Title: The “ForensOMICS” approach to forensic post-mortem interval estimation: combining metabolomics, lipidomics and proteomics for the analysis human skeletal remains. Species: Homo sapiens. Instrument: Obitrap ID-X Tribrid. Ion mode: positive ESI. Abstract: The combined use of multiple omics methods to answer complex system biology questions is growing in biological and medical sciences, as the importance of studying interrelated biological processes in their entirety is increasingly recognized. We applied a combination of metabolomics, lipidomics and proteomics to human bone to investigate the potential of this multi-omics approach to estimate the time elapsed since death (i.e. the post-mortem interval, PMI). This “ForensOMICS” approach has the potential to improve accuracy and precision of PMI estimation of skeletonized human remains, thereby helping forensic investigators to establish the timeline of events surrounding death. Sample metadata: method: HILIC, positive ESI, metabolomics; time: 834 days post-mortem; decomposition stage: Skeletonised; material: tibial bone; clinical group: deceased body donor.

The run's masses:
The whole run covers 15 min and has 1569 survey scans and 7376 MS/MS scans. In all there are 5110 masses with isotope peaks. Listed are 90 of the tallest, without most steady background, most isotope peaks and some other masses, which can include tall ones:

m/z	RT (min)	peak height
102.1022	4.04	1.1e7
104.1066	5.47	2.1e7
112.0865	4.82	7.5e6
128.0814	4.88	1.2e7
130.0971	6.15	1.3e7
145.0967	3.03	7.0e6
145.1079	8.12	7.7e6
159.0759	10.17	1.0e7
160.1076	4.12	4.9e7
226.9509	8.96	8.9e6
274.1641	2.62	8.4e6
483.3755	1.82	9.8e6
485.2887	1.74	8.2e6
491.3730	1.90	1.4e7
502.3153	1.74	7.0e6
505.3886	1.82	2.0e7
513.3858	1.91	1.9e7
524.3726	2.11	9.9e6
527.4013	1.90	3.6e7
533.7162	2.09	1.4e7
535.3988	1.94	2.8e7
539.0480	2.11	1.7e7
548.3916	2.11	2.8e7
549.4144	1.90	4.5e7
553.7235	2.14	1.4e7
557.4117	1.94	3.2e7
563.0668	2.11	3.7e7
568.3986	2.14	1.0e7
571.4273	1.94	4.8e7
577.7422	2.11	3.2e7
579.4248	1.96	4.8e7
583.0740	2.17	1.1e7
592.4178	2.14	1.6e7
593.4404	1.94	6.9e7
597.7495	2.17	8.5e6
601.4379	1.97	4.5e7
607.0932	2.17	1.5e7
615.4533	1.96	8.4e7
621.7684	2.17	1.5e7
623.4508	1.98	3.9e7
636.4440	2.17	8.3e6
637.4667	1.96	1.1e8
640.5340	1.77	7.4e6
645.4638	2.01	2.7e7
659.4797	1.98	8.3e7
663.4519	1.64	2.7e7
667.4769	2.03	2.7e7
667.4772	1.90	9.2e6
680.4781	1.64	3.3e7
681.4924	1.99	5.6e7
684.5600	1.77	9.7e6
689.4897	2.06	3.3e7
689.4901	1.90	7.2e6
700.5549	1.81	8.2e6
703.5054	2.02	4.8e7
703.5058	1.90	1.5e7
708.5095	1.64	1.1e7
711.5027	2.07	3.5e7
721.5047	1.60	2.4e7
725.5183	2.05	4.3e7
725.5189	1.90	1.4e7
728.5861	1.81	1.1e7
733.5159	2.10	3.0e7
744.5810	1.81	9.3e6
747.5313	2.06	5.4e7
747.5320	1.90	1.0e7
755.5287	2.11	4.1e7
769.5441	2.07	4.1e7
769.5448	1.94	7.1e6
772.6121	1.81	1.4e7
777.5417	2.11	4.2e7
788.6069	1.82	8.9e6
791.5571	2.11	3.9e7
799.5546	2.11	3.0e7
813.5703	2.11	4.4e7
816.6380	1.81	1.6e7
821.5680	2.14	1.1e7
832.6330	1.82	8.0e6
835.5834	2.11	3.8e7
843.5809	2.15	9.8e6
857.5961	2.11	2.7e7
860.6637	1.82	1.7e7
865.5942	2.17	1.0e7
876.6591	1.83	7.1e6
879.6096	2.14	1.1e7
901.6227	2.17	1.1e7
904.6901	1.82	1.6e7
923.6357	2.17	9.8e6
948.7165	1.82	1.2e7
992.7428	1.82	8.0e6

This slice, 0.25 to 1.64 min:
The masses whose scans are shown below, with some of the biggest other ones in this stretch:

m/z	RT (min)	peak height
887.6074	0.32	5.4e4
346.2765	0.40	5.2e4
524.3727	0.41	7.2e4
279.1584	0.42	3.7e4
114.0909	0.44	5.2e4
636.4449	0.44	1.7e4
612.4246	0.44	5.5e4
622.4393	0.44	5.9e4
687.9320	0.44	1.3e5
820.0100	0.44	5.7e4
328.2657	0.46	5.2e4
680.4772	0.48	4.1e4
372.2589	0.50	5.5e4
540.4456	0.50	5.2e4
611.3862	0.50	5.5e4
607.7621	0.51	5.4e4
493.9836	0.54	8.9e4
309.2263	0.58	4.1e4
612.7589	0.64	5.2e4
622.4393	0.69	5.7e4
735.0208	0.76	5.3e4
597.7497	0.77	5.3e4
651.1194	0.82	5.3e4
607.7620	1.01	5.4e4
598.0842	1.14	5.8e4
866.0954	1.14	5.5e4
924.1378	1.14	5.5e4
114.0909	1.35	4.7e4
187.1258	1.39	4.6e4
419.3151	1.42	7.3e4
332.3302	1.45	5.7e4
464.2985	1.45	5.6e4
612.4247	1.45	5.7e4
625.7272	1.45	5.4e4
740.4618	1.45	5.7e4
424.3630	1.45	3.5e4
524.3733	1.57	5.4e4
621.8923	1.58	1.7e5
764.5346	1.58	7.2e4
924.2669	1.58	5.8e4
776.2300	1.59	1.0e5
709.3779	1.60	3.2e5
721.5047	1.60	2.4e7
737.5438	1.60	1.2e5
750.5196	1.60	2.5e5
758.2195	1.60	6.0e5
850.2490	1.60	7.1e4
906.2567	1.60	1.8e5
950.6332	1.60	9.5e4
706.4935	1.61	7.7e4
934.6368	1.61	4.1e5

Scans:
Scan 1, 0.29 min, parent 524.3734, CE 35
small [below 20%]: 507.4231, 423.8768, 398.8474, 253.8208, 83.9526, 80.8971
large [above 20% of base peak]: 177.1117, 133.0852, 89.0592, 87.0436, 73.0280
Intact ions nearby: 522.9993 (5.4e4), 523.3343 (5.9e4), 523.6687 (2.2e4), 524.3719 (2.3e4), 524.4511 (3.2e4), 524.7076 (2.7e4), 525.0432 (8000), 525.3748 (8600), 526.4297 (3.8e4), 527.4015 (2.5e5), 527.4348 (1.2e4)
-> No confident match or formula. The spectrum may be mixed.

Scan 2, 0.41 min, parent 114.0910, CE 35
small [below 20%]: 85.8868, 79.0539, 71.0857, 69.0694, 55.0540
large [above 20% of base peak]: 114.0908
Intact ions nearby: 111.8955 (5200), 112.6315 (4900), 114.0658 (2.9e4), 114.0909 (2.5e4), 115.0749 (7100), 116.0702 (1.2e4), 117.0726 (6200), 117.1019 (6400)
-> Ion formula C6H12NO+; adduct and structure open. (p = 1.00)

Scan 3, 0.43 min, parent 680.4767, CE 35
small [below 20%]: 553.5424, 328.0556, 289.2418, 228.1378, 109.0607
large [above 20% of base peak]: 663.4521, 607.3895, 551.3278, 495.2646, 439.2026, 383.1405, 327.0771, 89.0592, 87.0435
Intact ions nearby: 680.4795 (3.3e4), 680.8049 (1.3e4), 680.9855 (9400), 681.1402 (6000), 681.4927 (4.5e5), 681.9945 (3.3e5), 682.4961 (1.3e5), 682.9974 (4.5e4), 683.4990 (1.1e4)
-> Fragments: 663.4521 C42H64O4P+, 607.3895 C38H56O4P+, 551.3278 C34H48O4P+, 495.2646 C30H40O4P+, 439.2026 C26H32O4P+, 327.0771 C18H16O4P+. [M+NH4]+ of C42H63O4P; best candidate, uncertain: Tris(2,4-di-tert-butylphenyl)phosphate, CC(C)(C)c1ccc(OP(=O)(Oc2ccc(C(C)(C)C)cc2C(C)(C)C)Oc2ccc(C(C)(C)C)cc2C(C)(C)C)c(C(C)(C)C)c1. (p = 0.51). Class: Organic phosphoric acids and derivatives.
Structure candidates for C42H63O4P [M+NH4]+, most likely first: Tris(2,4-di-tert-butylphenyl)phosphate, CC(C)(C)c1ccc(OP(=O)(Oc2ccc(C(C)(C)C)cc2C(C)(C)C)Oc2ccc(C(C)(C)C)cc2C(C)(C)C)c(C(C)(C)C)c1 (0.51); not listed (0.49)

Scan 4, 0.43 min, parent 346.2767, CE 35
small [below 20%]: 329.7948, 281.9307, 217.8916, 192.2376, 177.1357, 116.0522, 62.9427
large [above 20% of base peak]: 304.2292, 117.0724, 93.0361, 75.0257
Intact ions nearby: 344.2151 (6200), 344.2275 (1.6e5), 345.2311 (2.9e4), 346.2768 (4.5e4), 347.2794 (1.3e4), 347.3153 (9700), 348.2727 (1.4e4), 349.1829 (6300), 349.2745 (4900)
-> Candidate ion formulas, none certain: C19H40NO2S+ 0.16. Neutral losses: C3H6 to 304.2292.

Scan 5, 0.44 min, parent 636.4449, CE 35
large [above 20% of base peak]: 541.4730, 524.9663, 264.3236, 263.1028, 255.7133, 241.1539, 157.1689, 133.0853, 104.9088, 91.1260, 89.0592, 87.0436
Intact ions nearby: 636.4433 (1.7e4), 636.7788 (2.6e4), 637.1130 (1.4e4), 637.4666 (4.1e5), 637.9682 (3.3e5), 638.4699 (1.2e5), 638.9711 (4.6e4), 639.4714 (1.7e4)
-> Tentative composition C36H62NO8+. A better scan would help confirm this. Some main peaks are unassigned, so the spectrum may be mixed. The spectrum may be mixed.

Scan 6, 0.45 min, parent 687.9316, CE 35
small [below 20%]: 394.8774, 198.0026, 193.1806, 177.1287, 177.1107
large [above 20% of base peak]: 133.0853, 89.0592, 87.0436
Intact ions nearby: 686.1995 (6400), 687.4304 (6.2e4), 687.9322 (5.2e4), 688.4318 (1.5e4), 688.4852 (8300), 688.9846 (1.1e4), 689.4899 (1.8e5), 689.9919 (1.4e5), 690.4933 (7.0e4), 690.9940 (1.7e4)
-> No annotation. The spectrum may be mixed.

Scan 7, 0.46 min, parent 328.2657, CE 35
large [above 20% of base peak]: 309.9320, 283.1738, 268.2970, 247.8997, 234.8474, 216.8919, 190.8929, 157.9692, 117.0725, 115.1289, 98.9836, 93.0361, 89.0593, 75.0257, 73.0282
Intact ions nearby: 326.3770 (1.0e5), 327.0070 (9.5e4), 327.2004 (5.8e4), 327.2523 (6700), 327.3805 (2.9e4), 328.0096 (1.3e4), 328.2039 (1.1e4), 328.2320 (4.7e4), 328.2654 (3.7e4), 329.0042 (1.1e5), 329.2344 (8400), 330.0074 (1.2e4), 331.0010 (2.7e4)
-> Unassigned. The spectrum may be mixed.

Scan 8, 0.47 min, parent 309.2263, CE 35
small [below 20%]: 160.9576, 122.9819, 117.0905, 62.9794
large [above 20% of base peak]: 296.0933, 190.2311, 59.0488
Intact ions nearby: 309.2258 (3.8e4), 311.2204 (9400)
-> Peaks explained: 117.0905 C6H13O2+, 59.0488 C3H7O+. Likely PPG (5), CC(O)COC(C)COC(C)COC(C)COC(C)CO (C15H32O6, [M+H]+). (p = 0.78). Class: Organooxygen compounds.
Structure candidates for C15H32O6 [M+H]+, most likely first: PPG (5), CC(O)COC(C)COC(C)COC(C)COC(C)CO (0.78); not listed (0.22)

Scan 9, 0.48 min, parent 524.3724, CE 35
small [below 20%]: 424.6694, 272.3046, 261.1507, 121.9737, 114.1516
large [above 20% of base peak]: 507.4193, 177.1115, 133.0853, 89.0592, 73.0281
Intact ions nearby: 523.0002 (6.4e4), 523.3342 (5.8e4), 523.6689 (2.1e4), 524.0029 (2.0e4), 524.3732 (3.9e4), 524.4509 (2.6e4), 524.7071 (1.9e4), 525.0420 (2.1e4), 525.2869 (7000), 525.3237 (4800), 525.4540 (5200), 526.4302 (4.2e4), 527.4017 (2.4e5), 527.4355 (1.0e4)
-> No confident match or formula. The spectrum may be mixed.

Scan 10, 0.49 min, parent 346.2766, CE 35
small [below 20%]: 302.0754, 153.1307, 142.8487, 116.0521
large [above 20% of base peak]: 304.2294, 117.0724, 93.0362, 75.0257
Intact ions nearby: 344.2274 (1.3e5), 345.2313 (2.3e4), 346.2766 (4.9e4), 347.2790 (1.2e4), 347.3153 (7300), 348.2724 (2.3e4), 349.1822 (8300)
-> Candidate ion formulas, none certain: C19H40NO2S+ 0.38. Neutral losses: C3H6 to 304.2294.

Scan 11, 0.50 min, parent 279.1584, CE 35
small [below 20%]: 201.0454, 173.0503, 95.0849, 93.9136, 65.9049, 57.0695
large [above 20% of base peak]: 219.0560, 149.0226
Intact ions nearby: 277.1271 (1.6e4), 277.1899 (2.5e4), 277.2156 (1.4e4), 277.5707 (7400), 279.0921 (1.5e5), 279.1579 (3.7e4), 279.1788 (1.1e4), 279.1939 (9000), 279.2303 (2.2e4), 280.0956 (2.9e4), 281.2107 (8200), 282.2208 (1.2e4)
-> Assigned ions: 149.0226 C8H5O3+, 95.0849 C7H11+, 57.0695 C4H9+. Ion formula C16H23O4+; adduct and structure open. The spectrum may be mixed.

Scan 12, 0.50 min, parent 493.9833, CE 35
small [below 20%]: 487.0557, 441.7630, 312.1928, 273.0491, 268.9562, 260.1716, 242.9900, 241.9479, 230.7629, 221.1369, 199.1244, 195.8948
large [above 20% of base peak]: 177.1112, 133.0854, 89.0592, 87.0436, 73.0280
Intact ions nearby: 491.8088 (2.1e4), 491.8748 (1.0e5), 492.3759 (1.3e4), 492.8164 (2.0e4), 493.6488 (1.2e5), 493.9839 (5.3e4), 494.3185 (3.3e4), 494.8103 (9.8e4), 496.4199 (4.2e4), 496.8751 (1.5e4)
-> Not annotated. The spectrum may be mixed.

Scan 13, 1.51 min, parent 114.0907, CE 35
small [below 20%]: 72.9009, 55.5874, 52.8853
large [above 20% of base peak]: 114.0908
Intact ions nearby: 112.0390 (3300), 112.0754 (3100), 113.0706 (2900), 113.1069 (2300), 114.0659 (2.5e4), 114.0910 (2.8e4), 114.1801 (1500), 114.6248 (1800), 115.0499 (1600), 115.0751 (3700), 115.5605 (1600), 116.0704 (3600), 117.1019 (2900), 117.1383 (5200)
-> Ion formula C6H12NO+; adduct and structure open. A better scan would help confirm this.

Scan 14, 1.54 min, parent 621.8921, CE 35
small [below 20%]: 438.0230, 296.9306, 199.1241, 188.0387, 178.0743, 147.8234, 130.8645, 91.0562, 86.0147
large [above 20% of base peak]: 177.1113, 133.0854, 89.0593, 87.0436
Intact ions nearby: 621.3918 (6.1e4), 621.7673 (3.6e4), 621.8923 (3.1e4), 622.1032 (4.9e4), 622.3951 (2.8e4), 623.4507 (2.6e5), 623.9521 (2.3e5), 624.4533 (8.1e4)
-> Candidate ion formulas, none certain: C13H15BrClKN3O16+ 0.47. The spectrum may be mixed.

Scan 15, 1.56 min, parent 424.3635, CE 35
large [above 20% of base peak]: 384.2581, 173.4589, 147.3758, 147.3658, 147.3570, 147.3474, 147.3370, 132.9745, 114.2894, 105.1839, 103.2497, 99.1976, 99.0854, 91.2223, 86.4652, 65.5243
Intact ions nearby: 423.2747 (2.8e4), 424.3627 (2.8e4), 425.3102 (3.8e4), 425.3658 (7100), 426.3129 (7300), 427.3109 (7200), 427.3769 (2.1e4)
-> Tentative composition C22H50NO6+. A better scan would help confirm this. Some main peaks are unassigned, so the spectrum may be mixed.

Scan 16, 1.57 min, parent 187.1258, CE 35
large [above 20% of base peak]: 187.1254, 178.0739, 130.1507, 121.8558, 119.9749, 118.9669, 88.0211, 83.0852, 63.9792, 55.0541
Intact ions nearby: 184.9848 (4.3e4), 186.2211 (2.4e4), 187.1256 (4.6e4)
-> Ion formula C9H19N2S+; adduct and structure open. A better scan would help confirm this. Some main peaks are unassigned, so the spectrum may be mixed.

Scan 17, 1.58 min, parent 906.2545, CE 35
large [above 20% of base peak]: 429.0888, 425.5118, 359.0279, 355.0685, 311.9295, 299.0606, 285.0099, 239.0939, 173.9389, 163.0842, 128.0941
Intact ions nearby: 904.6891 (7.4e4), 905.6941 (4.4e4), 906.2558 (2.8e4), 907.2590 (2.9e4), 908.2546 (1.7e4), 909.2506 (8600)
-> Reads as siloxane background ion. (p = 0.95) The spectrum may be mixed.

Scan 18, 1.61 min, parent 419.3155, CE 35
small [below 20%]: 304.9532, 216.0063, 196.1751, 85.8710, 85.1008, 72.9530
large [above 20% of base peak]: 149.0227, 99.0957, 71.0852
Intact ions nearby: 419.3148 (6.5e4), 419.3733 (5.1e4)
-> Assigned product ions: 149.0227 C8H5O3+, 85.1008 C6H13+, 71.0852 C5H11+. Tentative composition C26H43O4+. (p = 0.85) Class: Benzene and substituted derivatives.

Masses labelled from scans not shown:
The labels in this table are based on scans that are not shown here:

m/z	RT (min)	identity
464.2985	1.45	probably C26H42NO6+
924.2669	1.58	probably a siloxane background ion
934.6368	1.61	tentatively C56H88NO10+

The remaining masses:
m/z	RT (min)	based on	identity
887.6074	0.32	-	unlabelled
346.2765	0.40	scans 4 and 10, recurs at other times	unlabelled (perhaps background, or a peak's tail)
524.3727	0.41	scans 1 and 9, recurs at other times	unlabelled (perhaps background, or a peak's tail)
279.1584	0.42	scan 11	probably C16H23O4+ (the spectrum may be mixed)
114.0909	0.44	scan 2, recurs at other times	C6H12NO+ (perhaps background, or a peak's tail)
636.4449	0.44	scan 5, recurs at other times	tentatively C36H62NO8+ (the spectrum may be mixed) (perhaps background, or a peak's tail)
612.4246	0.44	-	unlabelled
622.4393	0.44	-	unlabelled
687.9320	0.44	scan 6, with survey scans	probably an isotope peak of 687.4302
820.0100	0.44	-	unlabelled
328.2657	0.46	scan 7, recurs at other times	unlabelled (perhaps background, or a peak's tail)
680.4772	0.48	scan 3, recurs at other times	tentatively Tris(2,4-di-tert-butylphenyl)phosphate, C42H63O4P [M+NH4]+, usually a lab contaminant (perhaps background, or a peak's tail)
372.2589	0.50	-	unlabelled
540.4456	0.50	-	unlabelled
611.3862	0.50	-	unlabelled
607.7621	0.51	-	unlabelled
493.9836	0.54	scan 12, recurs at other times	unlabelled (perhaps background, or a peak's tail)
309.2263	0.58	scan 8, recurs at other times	likely PPG (5), C15H32O6 [M+H]+, usually a lab contaminant (perhaps background, or a peak's tail)
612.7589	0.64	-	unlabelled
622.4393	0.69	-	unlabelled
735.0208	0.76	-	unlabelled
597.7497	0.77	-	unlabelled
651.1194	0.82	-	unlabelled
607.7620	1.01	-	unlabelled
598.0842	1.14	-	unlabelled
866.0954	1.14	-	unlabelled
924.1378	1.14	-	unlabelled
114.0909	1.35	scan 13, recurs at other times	probably C6H12NO+ (perhaps background, or a peak's tail)
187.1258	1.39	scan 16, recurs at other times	probably C9H19N2S+ (the spectrum may be mixed) (perhaps background, or a peak's tail)
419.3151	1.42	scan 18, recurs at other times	tentatively C26H43O4+ (perhaps background, or a peak's tail)
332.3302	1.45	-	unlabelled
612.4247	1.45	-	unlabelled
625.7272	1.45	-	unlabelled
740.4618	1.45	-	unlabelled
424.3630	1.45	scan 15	tentatively C22H50NO6+ (the spectrum may be mixed)
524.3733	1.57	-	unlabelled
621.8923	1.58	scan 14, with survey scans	probably an isotope peak of 621.3912
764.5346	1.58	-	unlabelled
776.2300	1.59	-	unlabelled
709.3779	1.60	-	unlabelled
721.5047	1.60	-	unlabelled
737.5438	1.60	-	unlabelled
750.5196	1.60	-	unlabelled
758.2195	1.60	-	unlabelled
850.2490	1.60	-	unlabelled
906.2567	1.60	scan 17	probably a siloxane background ion
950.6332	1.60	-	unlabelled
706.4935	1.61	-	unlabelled